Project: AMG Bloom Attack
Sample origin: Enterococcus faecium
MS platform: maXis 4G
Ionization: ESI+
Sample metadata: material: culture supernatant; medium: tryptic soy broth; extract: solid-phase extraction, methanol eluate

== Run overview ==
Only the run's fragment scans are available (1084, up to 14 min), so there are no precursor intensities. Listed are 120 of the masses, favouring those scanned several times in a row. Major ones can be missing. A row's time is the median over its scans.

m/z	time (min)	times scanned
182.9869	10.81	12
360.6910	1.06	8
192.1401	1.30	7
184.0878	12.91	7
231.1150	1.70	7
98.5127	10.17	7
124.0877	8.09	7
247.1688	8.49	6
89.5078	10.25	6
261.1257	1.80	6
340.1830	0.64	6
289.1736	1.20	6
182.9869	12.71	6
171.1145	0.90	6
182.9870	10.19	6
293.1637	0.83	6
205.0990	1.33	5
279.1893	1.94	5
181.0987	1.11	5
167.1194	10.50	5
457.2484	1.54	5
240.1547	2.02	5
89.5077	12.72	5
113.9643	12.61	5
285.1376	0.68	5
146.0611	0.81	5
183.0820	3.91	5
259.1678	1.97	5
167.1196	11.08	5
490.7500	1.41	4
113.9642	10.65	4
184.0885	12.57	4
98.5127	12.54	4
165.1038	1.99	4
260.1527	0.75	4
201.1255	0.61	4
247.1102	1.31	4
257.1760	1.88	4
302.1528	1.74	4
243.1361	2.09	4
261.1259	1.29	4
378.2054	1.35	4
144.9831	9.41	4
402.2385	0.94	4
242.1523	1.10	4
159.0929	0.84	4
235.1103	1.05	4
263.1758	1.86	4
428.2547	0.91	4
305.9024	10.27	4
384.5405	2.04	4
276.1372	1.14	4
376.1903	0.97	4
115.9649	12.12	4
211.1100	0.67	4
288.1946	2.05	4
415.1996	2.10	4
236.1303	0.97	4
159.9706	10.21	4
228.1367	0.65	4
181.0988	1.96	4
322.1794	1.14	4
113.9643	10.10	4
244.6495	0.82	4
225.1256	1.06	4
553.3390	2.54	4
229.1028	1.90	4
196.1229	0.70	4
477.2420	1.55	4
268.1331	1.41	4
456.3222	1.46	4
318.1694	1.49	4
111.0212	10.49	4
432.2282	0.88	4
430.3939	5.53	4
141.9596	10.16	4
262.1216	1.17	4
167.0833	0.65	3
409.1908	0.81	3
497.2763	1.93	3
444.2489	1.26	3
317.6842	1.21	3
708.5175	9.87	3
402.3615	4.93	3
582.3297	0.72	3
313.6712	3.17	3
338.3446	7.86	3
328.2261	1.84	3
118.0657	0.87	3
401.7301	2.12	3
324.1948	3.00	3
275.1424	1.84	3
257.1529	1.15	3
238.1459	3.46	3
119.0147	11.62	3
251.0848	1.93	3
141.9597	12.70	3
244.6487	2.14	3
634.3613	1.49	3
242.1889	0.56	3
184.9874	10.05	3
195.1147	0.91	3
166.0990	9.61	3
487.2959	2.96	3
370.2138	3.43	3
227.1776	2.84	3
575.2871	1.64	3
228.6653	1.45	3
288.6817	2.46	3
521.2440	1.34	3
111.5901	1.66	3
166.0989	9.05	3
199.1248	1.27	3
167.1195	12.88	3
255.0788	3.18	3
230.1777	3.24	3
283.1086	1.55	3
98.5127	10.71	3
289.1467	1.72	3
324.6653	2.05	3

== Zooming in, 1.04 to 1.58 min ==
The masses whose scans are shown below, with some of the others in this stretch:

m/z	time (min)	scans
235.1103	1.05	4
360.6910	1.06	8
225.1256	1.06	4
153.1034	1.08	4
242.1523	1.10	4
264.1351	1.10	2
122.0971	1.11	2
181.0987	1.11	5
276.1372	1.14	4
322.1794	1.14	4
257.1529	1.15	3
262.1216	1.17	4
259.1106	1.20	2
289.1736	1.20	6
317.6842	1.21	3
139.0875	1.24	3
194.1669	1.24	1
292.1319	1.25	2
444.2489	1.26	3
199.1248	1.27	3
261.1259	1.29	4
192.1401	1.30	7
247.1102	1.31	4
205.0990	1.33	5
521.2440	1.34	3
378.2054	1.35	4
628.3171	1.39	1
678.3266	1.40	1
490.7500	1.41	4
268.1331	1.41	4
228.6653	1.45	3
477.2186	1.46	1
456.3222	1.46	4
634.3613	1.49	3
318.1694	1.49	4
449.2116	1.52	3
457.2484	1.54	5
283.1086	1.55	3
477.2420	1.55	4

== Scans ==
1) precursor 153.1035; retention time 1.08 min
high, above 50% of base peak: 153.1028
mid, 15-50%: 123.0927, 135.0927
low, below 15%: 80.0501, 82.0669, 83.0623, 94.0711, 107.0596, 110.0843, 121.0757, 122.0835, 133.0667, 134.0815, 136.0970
C8H13N2O+; most likely C8H12N2O as [M+H]+. No structure assigned.
Peak assignments: 80.0501 C5H6N+ loss of C3H7NO; 107.0596 C6H7N2+ loss of C2H6O; 121.0757 C7H9N2+ loss of CH4O; 123.0927 C7H11N2+ loss of CH2O; 135.0927 C8H11N2+ loss of H2O; 153.1028 C8H13N2O+ (precursor)

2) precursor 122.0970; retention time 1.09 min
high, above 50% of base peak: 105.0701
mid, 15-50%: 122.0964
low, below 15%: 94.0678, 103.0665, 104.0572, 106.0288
Ion formula C8H12N+; adduct and structure open.
Peak assignments: 105.0701 C8H9+ loss of NH3; 122.0964 C8H12N+ (precursor)

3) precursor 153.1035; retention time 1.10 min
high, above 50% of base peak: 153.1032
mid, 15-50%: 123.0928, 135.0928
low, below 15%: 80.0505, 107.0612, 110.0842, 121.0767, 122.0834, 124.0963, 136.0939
C8H13N2O+; most likely C8H12N2O as [M+H]+. No structure assigned.
Peak assignments: 80.0505 C5H6N+ loss of C3H7NO; 107.0612 C6H7N2+ loss of C2H6O; 121.0767 C7H9N2+ loss of CH4O; 123.0928 C7H11N2+ loss of CH2O; 135.0928 C8H11N2+ loss of H2O; 153.1032 C8H13N2O+ (precursor)

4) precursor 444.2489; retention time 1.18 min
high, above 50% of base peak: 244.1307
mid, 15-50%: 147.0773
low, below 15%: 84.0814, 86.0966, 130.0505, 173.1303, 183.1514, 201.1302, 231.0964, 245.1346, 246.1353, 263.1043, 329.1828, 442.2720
C19H34N5O7+; most likely C19H33N5O7 as [M+H]+. No structure assigned.
Peak assignments: 86.0966 C5H12N+; 130.0505 C5H8NO3+; 147.0773 C5H11N2O3+; 173.1303 C13H17+
Structure candidates for C19H33N5O7 [M+H]+, most likely first: CCC(C)C(NC(=O)C(N)CO)C(=O)N1CCCC1C(=O)NC(CCC(N)=O)C(=O)O (in silico) (0.09); CC(C)CC(NC(=O)C(N)CO)C(=O)N1CCCC1C(=O)NC(CCC(N)=O)C(=O)O (in silico) (0.06); none of these (0.85)

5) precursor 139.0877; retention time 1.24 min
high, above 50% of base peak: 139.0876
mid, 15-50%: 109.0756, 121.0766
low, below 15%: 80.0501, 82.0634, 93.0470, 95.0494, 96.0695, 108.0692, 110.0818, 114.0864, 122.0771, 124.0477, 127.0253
C7H11N2O+; most likely C7H10N2O as [M+H]+. No structure assigned.
Peak assignments: 80.0501 C5H6N+ loss of C2H5NO; 82.0634 C5H8N+ loss of C2H3NO; 95.0494 C6H7O+ loss of CH4N2; 109.0756 C6H9N2+ loss of CH2O; 121.0766 C7H9N2+ loss of H2O; 139.0876 C7H11N2O+ (precursor)
Structure candidates for C7H10N2O [M+H]+, most likely first: 2-(3-methylpyrazin-2-yl)ethanol, Cc1nccnc1CCO (0.23); 2-(6-methylpyrazin-2-yl)ethanol, Cc1cncc(CCO)n1 (0.21); 2-(5-methylpyrazin-2-yl)ethanol, Cc1cnc(CCO)cn1 (0.05); 3-(2-methyl-1H-imidazol-5-yl)prop-2-en-1-ol, Cc1ncc(C=CCO)[nH]1 (0.03); none of these (0.48)

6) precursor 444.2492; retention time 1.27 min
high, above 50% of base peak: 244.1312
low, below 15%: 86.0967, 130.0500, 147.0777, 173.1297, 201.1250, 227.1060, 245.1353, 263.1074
C19H34N5O7+; most likely C19H33N5O7 as [M+H]+. No structure assigned.
Peak assignments: 130.0500 C5H8NO3+; 147.0777 C5H11N2O3+; 173.1297 C8H17N2O2+
Structure candidates for C19H33N5O7 [M+H]+, most likely first: CCC(C)C(NC(=O)C(N)CO)C(=O)N1CCCC1C(=O)NC(CCC(N)=O)C(=O)O (in silico) (0.13); CC(C)CC(NC(=O)C(N)CO)C(=O)N1CCCC1C(=O)NC(CCC(N)=O)C(=O)O (in silico) (0.06); none of these (0.81)

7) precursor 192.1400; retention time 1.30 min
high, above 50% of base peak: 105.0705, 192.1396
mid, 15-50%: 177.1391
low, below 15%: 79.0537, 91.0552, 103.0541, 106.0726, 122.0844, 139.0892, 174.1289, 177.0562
Ion formula probably C12H18NO+.
Peak assignments: 79.0537 C6H7+ loss of C6H11NO; 103.0541 C8H7+ loss of C4H11NO; 105.0705 C8H9+ loss of C4H9NO; 174.1289 C12H16N+ loss of H2O; 192.1396 C12H18NO+ (precursor)

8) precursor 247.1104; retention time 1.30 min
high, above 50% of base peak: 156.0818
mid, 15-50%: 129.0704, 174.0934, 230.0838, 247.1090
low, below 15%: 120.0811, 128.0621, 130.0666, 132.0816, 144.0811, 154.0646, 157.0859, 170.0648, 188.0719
C13H15N2O3+; most likely C13H14N2O3 as [M+H]+. No structure assigned.
Peak assignments: 120.0811 C8H10N+ loss of C5H5NO3; 129.0704 C10H9+ loss of C3H6N2O3; 132.0816 C9H10N+ loss of C4H5NO3; 144.0811 C10H10N+ loss of C3H5NO3; 154.0646 C11H8N+ loss of C2H7NO3; 156.0818 C11H10N+ loss of C2H5NO3; 188.0719 C11H10NO2+ loss of C2H5NO; 247.1090 C13H15N2O3+ (precursor)
Structure candidates for C13H14N2O3 [M+H]+, most likely first: O=C(O)C1Cc2c([nH]c3ccccc23)C(CO)N1 (0.43); 2-amino-5-(1H-indol-3-yl)-4-oxopentanoic acid, NC(CC(=O)Cc1c[nH]c2ccccc12)C(=O)O (0.04); none of these (0.53)

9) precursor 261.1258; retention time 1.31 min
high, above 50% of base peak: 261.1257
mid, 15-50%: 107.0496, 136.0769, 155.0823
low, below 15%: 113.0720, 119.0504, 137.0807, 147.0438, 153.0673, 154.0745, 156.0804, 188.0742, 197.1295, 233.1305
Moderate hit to cyclo(tyrosyl-prolyl), O=C1C(Cc2ccc(O)cc2)N=C(O)C2CCCN12; C14H16N2O3 as [M+H]+. The formula is firmer than the structure. Belongs to Carboxylic acids and derivatives.
Peak assignments: 107.0496 C7H7O+ loss of C7H10N2O2; 113.0720 C5H9N2O+ loss of C9H8O2; 119.0504 C8H7O+ loss of C6H10N2O2; 136.0769 C8H10NO+ loss of C6H7NO2; 147.0438 C9H7O2+ loss of C5H10N2O; 155.0823 C7H11N2O2+ loss of C7H6O; 261.1257 C14H17N2O3+ (precursor)

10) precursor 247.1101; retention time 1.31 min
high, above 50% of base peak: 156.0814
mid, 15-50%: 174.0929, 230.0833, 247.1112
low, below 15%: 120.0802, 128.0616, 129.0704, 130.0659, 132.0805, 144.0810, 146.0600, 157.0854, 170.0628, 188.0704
C13H15N2O3+; most likely C13H14N2O3 as [M+H]+. No structure assigned.
Peak assignments: 120.0802 C8H10N+ loss of C5H5NO3; 129.0704 C10H9+ loss of C3H6N2O3; 130.0659 C9H8N+ loss of C4H7NO3; 132.0805 C9H10N+ loss of C4H5NO3; 144.0810 C10H10N+ loss of C3H5NO3; 146.0600 C9H8NO+ loss of C4H7NO2; 156.0814 C11H10N+ loss of C2H5NO3; 188.0704 C11H10NO2+ loss of C2H5NO
Structure candidates for C13H14N2O3 [M+H]+, most likely first: O=C(O)C1Cc2c([nH]c3ccccc23)C(CO)N1 (0.43); 2-amino-5-(1H-indol-3-yl)-4-oxopentanoic acid, NC(CC(=O)Cc1c[nH]c2ccccc12)C(=O)O (0.04); none of these (0.53)

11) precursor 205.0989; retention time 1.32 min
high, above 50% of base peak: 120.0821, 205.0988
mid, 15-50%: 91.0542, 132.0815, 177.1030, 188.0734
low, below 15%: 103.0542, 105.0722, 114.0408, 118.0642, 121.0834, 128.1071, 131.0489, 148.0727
Ion formula C11H13N2O2+; adduct and structure open. May be an in-source fragment.
Peak assignments: 91.0542 C7H7+ loss of C4H6N2O2; 103.0542 C8H7+ loss of C3H6N2O2; 118.0642 C8H8N+ loss of C3H5NO2; 120.0821 C8H10N+ loss of C3H3NO2; 131.0489 C9H7O+ loss of C2H6N2O; 132.0815 C9H10N+ loss of C2H3NO2; 177.1030 C10H13N2O+ loss of CO; 205.0988 C11H13N2O2+ (precursor)

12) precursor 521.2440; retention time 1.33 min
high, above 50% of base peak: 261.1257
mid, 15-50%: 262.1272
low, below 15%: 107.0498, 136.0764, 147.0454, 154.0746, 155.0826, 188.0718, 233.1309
Comes out with scan 9, and the two masses fit one molecule, C14H16N2O3, as [M+H]+ there and [2M+H]+ here. The ion is then C28H33N4O6+.
Peak assignments: 107.0498 C7H7O+; 136.0764 C8H10NO+; 155.0826 C7H11N2O2+; 233.1309 C18H17+; 261.1257 C19H17O+

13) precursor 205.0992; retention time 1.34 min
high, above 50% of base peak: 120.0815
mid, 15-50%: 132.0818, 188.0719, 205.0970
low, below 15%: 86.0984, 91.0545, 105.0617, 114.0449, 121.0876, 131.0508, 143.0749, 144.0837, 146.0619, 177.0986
Ion formula C11H13N2O2+; adduct and structure open. May be an in-source fragment.
Peak assignments: 91.0545 C7H7+ loss of C4H6N2O2; 120.0815 C8H10N+ loss of C3H3NO2; 132.0818 C9H10N+ loss of C2H3NO2; 188.0719 C11H10NO2+ loss of NH3; 205.0970 C11H13N2O2+ (precursor)

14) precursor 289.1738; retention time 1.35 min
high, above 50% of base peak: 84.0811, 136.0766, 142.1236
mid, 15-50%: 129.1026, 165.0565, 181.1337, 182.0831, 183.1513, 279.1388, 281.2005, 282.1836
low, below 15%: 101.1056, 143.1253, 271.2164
Small ions: 142.1236 C8H16NO+, 101.1056 C5H13N2+, 84.0811 C5H10N+. Often a marker: 84.0811 (lysine or pipecolate immonium); isomers are possible.

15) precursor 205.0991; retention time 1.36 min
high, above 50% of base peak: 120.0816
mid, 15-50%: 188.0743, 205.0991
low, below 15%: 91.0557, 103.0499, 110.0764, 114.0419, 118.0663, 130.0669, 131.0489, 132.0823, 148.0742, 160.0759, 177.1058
Ion formula C11H13N2O2+; adduct and structure open. Likely class: Carboxylic acids and derivatives. May be an in-source fragment.
Peak assignments: 103.0499 C3H7N2O2+ loss of C8H6; 118.0663 C8H8N+ loss of C3H5NO2; 120.0816 C8H10N+ loss of C3H3NO2; 131.0489 C9H7O+ loss of C2H6N2O; 148.0742 C9H10NO+ loss of C2H3NO; 160.0759 C10H10NO+ loss of CH3NO; 205.0991 C11H13N2O2+ (precursor)

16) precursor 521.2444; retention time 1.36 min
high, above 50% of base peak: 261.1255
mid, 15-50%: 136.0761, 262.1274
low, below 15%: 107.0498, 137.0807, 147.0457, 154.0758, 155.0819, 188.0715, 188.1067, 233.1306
Appears at about the same time as scan 9, and together they fit one molecule, C14H16N2O3, as [M+H]+ there and [2M+H]+ here. The ion is then C28H33N4O6+.
Peak assignments: 107.0498 C7H7O+; 136.0761 C8H10NO+; 155.0819 C7H11N2O2+; 233.1306 C18H17+

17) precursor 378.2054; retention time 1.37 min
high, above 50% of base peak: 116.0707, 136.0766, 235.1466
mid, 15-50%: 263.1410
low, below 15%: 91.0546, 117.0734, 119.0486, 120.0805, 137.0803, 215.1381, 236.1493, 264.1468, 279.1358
C19H28N3O5+; most likely C19H27N3O5 as [M+H]+. No structure assigned. Likely class: Carboxylic acids and derivatives.
Peak assignments: 116.0707 C5H10NO2+; 136.0766 C8H10NO+; 235.1466 C18H19+
Structure candidates for C19H27N3O5 [M+H]+, most likely first: Val-Tyr-Pro, CC(C)C(N)C(=O)NC(Cc1ccc(O)cc1)C(=O)N1CCCC1C(=O)O (0.27); Tyr-Val-Pro, CC(C)C(NC(=O)C(N)Cc1ccc(O)cc1)C(=O)N1CCCC1C(=O)O (0.20); none of these (0.53)

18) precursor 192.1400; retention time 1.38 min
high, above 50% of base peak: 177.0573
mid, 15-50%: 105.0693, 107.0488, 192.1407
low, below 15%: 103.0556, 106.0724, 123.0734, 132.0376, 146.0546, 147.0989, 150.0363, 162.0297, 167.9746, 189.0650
Ion formula C12H18NO+; adduct and structure open. A better scan would help confirm this. Much of the strong signal is not assigned to this ion.

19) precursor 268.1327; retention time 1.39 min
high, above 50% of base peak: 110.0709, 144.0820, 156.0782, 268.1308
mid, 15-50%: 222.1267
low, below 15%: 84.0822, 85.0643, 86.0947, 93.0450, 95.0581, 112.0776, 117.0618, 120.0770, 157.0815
Ion formula probably C17H18NO2+.
Peak assignments: 84.0822 C5H10N+ loss of C12H8O2; 85.0643 C5H9O+ loss of C12H9NO; 86.0947 C5H12N+ loss of C12H6O2; 144.0820 C10H10N+ loss of C7H8O2; 222.1267 C16H16N+ loss of CH2O2; 268.1308 C17H18NO2+ (precursor)
Structure candidates for C17H17NO2 [M+H]+, most likely first: memotine, COc1ccc(OCC2=NCCc3ccccc32)cc1 (0.47); none of these (0.53)

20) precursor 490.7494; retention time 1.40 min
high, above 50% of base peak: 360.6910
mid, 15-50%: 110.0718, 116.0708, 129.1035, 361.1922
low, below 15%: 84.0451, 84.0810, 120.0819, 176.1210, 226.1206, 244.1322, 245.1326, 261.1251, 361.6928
Small ions: 129.1035 C6H13N2O+, 116.0708 C5H10NO2+, 84.0810 C5H10N+.

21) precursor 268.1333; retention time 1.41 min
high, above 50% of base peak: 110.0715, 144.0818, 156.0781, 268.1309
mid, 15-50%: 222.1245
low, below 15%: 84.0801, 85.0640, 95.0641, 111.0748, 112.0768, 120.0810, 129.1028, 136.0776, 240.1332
Ion formula probably C17H18NO2+.
Peak assignments: 84.0801 C5H10N+ loss of C12H8O2; 85.0640 C5H9O+ loss of C12H9NO; 120.0810 C8H10N+ loss of C9H8O2; 144.0818 C10H10N+ loss of C7H8O2; 268.1309 C17H18NO2+ (precursor)
Structure candidates for C17H17NO2 [M+H]+, most likely first: memotine, COc1ccc(OCC2=NCCc3ccccc32)cc1 (0.33); none of these (0.67)

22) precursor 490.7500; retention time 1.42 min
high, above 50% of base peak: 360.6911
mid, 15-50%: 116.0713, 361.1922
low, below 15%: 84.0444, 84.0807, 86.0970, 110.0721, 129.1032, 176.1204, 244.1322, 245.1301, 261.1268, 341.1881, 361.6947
Small ions: 129.1032 C6H13N2O+, 116.0713 C5H10NO2+, 84.0807 C5H10N+.

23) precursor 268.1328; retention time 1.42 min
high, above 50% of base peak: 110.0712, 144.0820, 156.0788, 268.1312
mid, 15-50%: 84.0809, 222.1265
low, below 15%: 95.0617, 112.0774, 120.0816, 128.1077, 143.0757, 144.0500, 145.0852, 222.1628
C12H18N3O4+; most likely C12H17N3O4 as [M+H]+. No structure assigned. Likely class: Carboxylic acids and derivatives.
Peak assignments: 84.0809 C5H10N+ loss of C7H8N2O4; 95.0617 C5H7N2+ loss of C7H11NO4; 110.0712 C5H8N3+ loss of C7H10O4; 120.0816 C8H10N+ loss of C4H8N2O4; 128.1077 C7H14NO+ loss of C5H4N2O3; 144.0820 C10H10N+ loss of C2H8N2O4; 156.0788 C11H10N+; 268.1312 C12H18N3O4+ (precursor)

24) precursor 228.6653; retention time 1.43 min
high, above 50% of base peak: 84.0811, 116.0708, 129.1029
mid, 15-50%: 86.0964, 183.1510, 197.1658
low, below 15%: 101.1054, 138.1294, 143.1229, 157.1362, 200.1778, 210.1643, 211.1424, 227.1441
No annotation.

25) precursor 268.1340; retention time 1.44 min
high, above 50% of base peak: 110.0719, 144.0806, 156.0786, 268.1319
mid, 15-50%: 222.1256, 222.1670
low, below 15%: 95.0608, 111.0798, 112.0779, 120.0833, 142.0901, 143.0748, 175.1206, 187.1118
Ion formula probably C17H18NO2+. A better scan would help confirm this.
Peak assignments: 111.0798 C7H11O+ loss of C10H7NO; 144.0806 C10H10N+ loss of C7H8O2; 187.1118 C13H15O+ loss of C4H3NO; 222.1256 C16H16N+ loss of CH2O2; 268.1319 C17H18NO2+ (precursor)
Structure candidates for C17H17NO2 [M+H]+, most likely first: memotine, COc1ccc(OCC2=NCCc3ccccc32)cc1 (0.23); none of these (0.77)

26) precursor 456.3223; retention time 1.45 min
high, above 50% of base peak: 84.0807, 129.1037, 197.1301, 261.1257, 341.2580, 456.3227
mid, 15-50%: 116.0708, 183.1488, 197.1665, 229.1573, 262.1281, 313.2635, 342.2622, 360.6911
Small ions: 116.0708 C5H10NO2+, 84.0807 C5H10N+. Often a marker: 84.0807 (lysine or pipecolate immonium); isomers are possible.

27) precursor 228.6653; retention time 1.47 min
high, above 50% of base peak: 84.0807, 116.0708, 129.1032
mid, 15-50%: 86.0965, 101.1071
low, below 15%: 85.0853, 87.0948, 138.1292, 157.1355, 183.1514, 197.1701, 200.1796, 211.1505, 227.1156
No confident match or formula.

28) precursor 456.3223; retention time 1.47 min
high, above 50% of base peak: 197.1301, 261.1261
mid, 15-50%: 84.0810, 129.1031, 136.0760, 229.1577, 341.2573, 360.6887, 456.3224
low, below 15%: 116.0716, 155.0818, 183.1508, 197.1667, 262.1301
C22H42N5O5+; most likely C22H41N5O5 as [M+H]+. No structure assigned.
Peak assignments: 84.0810 C5H10N+; 116.0716 C5H10NO2+; 129.1031 C6H13N2O+; 136.0760 C8H10NO+; 155.0818 C7H11N2O2+; 197.1301 C15H17+; 229.1577 C16H21O+; 456.3224 C22H42N5O5+ (precursor)

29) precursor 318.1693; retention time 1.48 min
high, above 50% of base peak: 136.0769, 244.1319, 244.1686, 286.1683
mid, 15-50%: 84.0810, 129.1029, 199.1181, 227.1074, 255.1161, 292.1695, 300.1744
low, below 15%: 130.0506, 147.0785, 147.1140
Ion formula probably C13H24N3O6+. This spectrum alone may not be enough to confirm it.
Peak assignments: 84.0810 C5H10N+; 129.1029 C6H13N2O+ loss of C7H11NO5; 130.0506 C5H8NO3+ loss of C8H16N2O3; 136.0769 C8H10NO+ loss of C5H14N2O5; 147.1140 C6H15N2O2+ loss of C7H9NO4
Structure candidates for C13H23N3O6 [M+H]+, most likely first: Leu-Asp-Ala, CC(C)CC(N)C(=O)NC(CC(=O)O)C(=O)NC(C)C(=O)O (0.07); Ile-Asp-Ala, CCC(C)C(N)C(=O)NC(CC(=O)O)C(=O)NC(C)C(=O)O (0.04); none of these (0.89)

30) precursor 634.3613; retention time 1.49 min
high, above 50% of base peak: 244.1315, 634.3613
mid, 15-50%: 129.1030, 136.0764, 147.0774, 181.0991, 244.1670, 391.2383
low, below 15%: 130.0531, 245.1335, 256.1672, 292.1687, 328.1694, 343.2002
C30H48N7O8+; most likely C30H47N7O8 as [M+H]+. No structure assigned. Likely class: Carboxylic acids and derivatives.
Peak assignments: 129.1030 C6H13N2O+; 136.0764 C8H10NO+; 147.0774 C5H11N2O3+; 181.0991 C14H13+; 292.1687 C20H22NO+; 391.2383 C25H31N2O2+; 634.3613 C30H48N7O8+ (precursor)
Structure candidates for C30H47N7O8 [M+H]+, most likely first: CC(C)C(NC(=O)C(CCCCN)NC(=O)C(N)Cc1ccc(O)cc1)C(=O)N1CCCC1C(=O)NC(CCC(N)=O)C(=O)O (in silico) (0.12); CC(C)C(NC(=O)C(Cc1ccc(O)cc1)NC(=O)C(N)CCCCN)C(=O)N1CCCC1C(=O)NC(CCC(N)=O)C(=O)O (in silico) (0.03); none of these (0.85)

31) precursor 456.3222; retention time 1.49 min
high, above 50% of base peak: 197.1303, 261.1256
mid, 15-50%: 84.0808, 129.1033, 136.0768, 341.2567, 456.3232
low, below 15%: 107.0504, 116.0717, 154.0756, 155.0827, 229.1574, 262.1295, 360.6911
C22H42N5O5+; most likely C22H41N5O5 as [M+H]+. No structure assigned.
Peak assignments: 84.0808 C5H10N+; 107.0504 C7H7O+; 116.0717 C5H10NO2+; 129.1033 C6H13N2O+; 136.0768 C8H10NO+; 155.0827 C7H11N2O2+; 197.1303 C15H17+; 229.1574 C16H21O+

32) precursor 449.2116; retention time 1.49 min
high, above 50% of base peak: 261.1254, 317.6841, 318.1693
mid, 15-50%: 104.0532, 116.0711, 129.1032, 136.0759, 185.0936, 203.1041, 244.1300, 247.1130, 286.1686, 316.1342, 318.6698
Ion formula probably C18H33N4O7S+. A better scan would help confirm this.
Peak assignments: 104.0532 C4H10NS+; 116.0711 C5H10NO2+; 129.1032 C6H13N2O+; 136.0759 C8H10NO+; 261.1254 C11H21N2O3S+ loss of C7H12N2O4
Structure candidates for C18H32N4O7S [M+H]+, most likely first: CSCCC(NC(=O)C(NC(=O)C(N)C(C)O)C(C)O)C(=O)N1CCCC1C(=O)O (0.21); none of these (0.79)

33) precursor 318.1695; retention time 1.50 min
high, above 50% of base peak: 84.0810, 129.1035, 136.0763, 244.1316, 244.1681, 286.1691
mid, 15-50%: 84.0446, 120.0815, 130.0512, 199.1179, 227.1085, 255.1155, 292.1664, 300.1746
Losses from the precursor: C2H2O3 to 244.1681. Small ions: 129.1035 C6H13N2O+, 84.0810 C5H10N+, 84.0446 C4H6NO+. Often a marker: 84.0810 (lysine or pipecolate immonium), 84.0446 (glutamate or glutamine fragment); isomers are possible.

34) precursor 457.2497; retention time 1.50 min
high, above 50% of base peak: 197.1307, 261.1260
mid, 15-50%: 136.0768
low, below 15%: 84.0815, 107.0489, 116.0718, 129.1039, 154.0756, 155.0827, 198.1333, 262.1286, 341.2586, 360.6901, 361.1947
Tentatively Mabetailiamide, CC(C)C1NC(=O)C2CCCN2C(=O)C(Cc2ccc(O)cc2)NC(=O)C2CCCN2C1=O or a related isomer (C24H32N4O5, [M+H]+). Likely class: Carboxylic acids and derivatives.
Peak assignments: 84.0815 C5H10N+; 107.0489 C7H7O+; 116.0718 C5H10NO2+; 136.0768 C8H10NO+; 155.0827 C7H11N2O2+; 197.1307 C15H17+; 261.1260 C19H17O+ loss of C5H16N4O4; 341.2586 C22H33N2O+ loss of C2N2O4

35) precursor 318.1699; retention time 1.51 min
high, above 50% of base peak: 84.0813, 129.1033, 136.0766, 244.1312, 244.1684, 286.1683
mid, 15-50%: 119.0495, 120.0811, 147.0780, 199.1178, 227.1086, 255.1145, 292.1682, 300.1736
Losses from the precursor: C2H2O3 to 244.1684. Small ions: 129.1033 C6H13N2O+, 120.0811 C8H10N+, 84.0813 C5H10N+. Often a marker: 120.0811 (phenylalanine immonium), 84.0813 (lysine or pipecolate immonium); isomers are possible.

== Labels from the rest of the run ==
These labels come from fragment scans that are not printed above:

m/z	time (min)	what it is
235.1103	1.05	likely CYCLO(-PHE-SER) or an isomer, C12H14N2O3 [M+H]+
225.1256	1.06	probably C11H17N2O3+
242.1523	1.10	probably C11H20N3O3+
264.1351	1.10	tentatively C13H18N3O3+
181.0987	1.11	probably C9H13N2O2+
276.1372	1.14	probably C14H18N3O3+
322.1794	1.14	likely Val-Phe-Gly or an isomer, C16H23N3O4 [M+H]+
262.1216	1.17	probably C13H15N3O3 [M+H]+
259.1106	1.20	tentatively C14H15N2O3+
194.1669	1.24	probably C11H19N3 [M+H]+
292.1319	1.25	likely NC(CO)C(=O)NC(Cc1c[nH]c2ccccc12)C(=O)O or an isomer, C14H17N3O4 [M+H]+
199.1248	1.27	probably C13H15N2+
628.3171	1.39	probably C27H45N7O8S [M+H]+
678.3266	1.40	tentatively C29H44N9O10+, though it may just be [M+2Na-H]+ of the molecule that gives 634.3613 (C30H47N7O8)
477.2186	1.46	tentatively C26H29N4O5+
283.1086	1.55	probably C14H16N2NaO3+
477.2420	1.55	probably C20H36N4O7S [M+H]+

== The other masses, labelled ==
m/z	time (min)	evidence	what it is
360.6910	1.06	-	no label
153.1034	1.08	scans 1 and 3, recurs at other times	probably C8H12N2O [M+H]+ (perhaps background, or a peak's tail)
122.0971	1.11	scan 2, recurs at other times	C8H12N+ (perhaps background, or a peak's tail)
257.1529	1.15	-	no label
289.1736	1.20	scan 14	no label
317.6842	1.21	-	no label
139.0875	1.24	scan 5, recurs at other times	probably C7H10N2O [M+H]+ (perhaps background, or a peak's tail)
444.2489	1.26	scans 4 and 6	probably C19H33N5O7 [M+H]+
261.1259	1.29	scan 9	tentatively cyclo(tyrosyl-prolyl) or an isomer, C14H16N2O3 [M+H]+
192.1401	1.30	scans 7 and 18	tentatively C12H18NO+
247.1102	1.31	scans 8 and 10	probably C13H14N2O3 [M+H]+
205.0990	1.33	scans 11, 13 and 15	C11H13N2O2+
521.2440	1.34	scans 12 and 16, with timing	probably [2M+H]+ of the molecule that gives 261.1259 (tentatively cyclo(tyrosyl-prolyl) or an isomer)
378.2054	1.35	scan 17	probably C19H27N3O5 [M+H]+
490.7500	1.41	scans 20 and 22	no label
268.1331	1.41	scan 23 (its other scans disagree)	probably C12H17N3O4 [M+H]+
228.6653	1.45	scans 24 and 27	no label
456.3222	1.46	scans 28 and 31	probably C22H41N5O5 [M+H]+
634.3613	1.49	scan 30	probably C30H47N7O8 [M+H]+
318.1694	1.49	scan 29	tentatively C13H24N3O6+
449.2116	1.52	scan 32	tentatively C18H33N4O7S+
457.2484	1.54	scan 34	tentatively Mabetailiamide or an isomer, C24H32N4O5 [M+H]+

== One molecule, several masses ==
- At 1.29 min, 2 masses probably come from one molecule, tentatively cyclo(tyrosyl-prolyl) or an isomer (C14H16N2O3): 261.1259 [M+H]+ and 521.2440 [2M+H]+.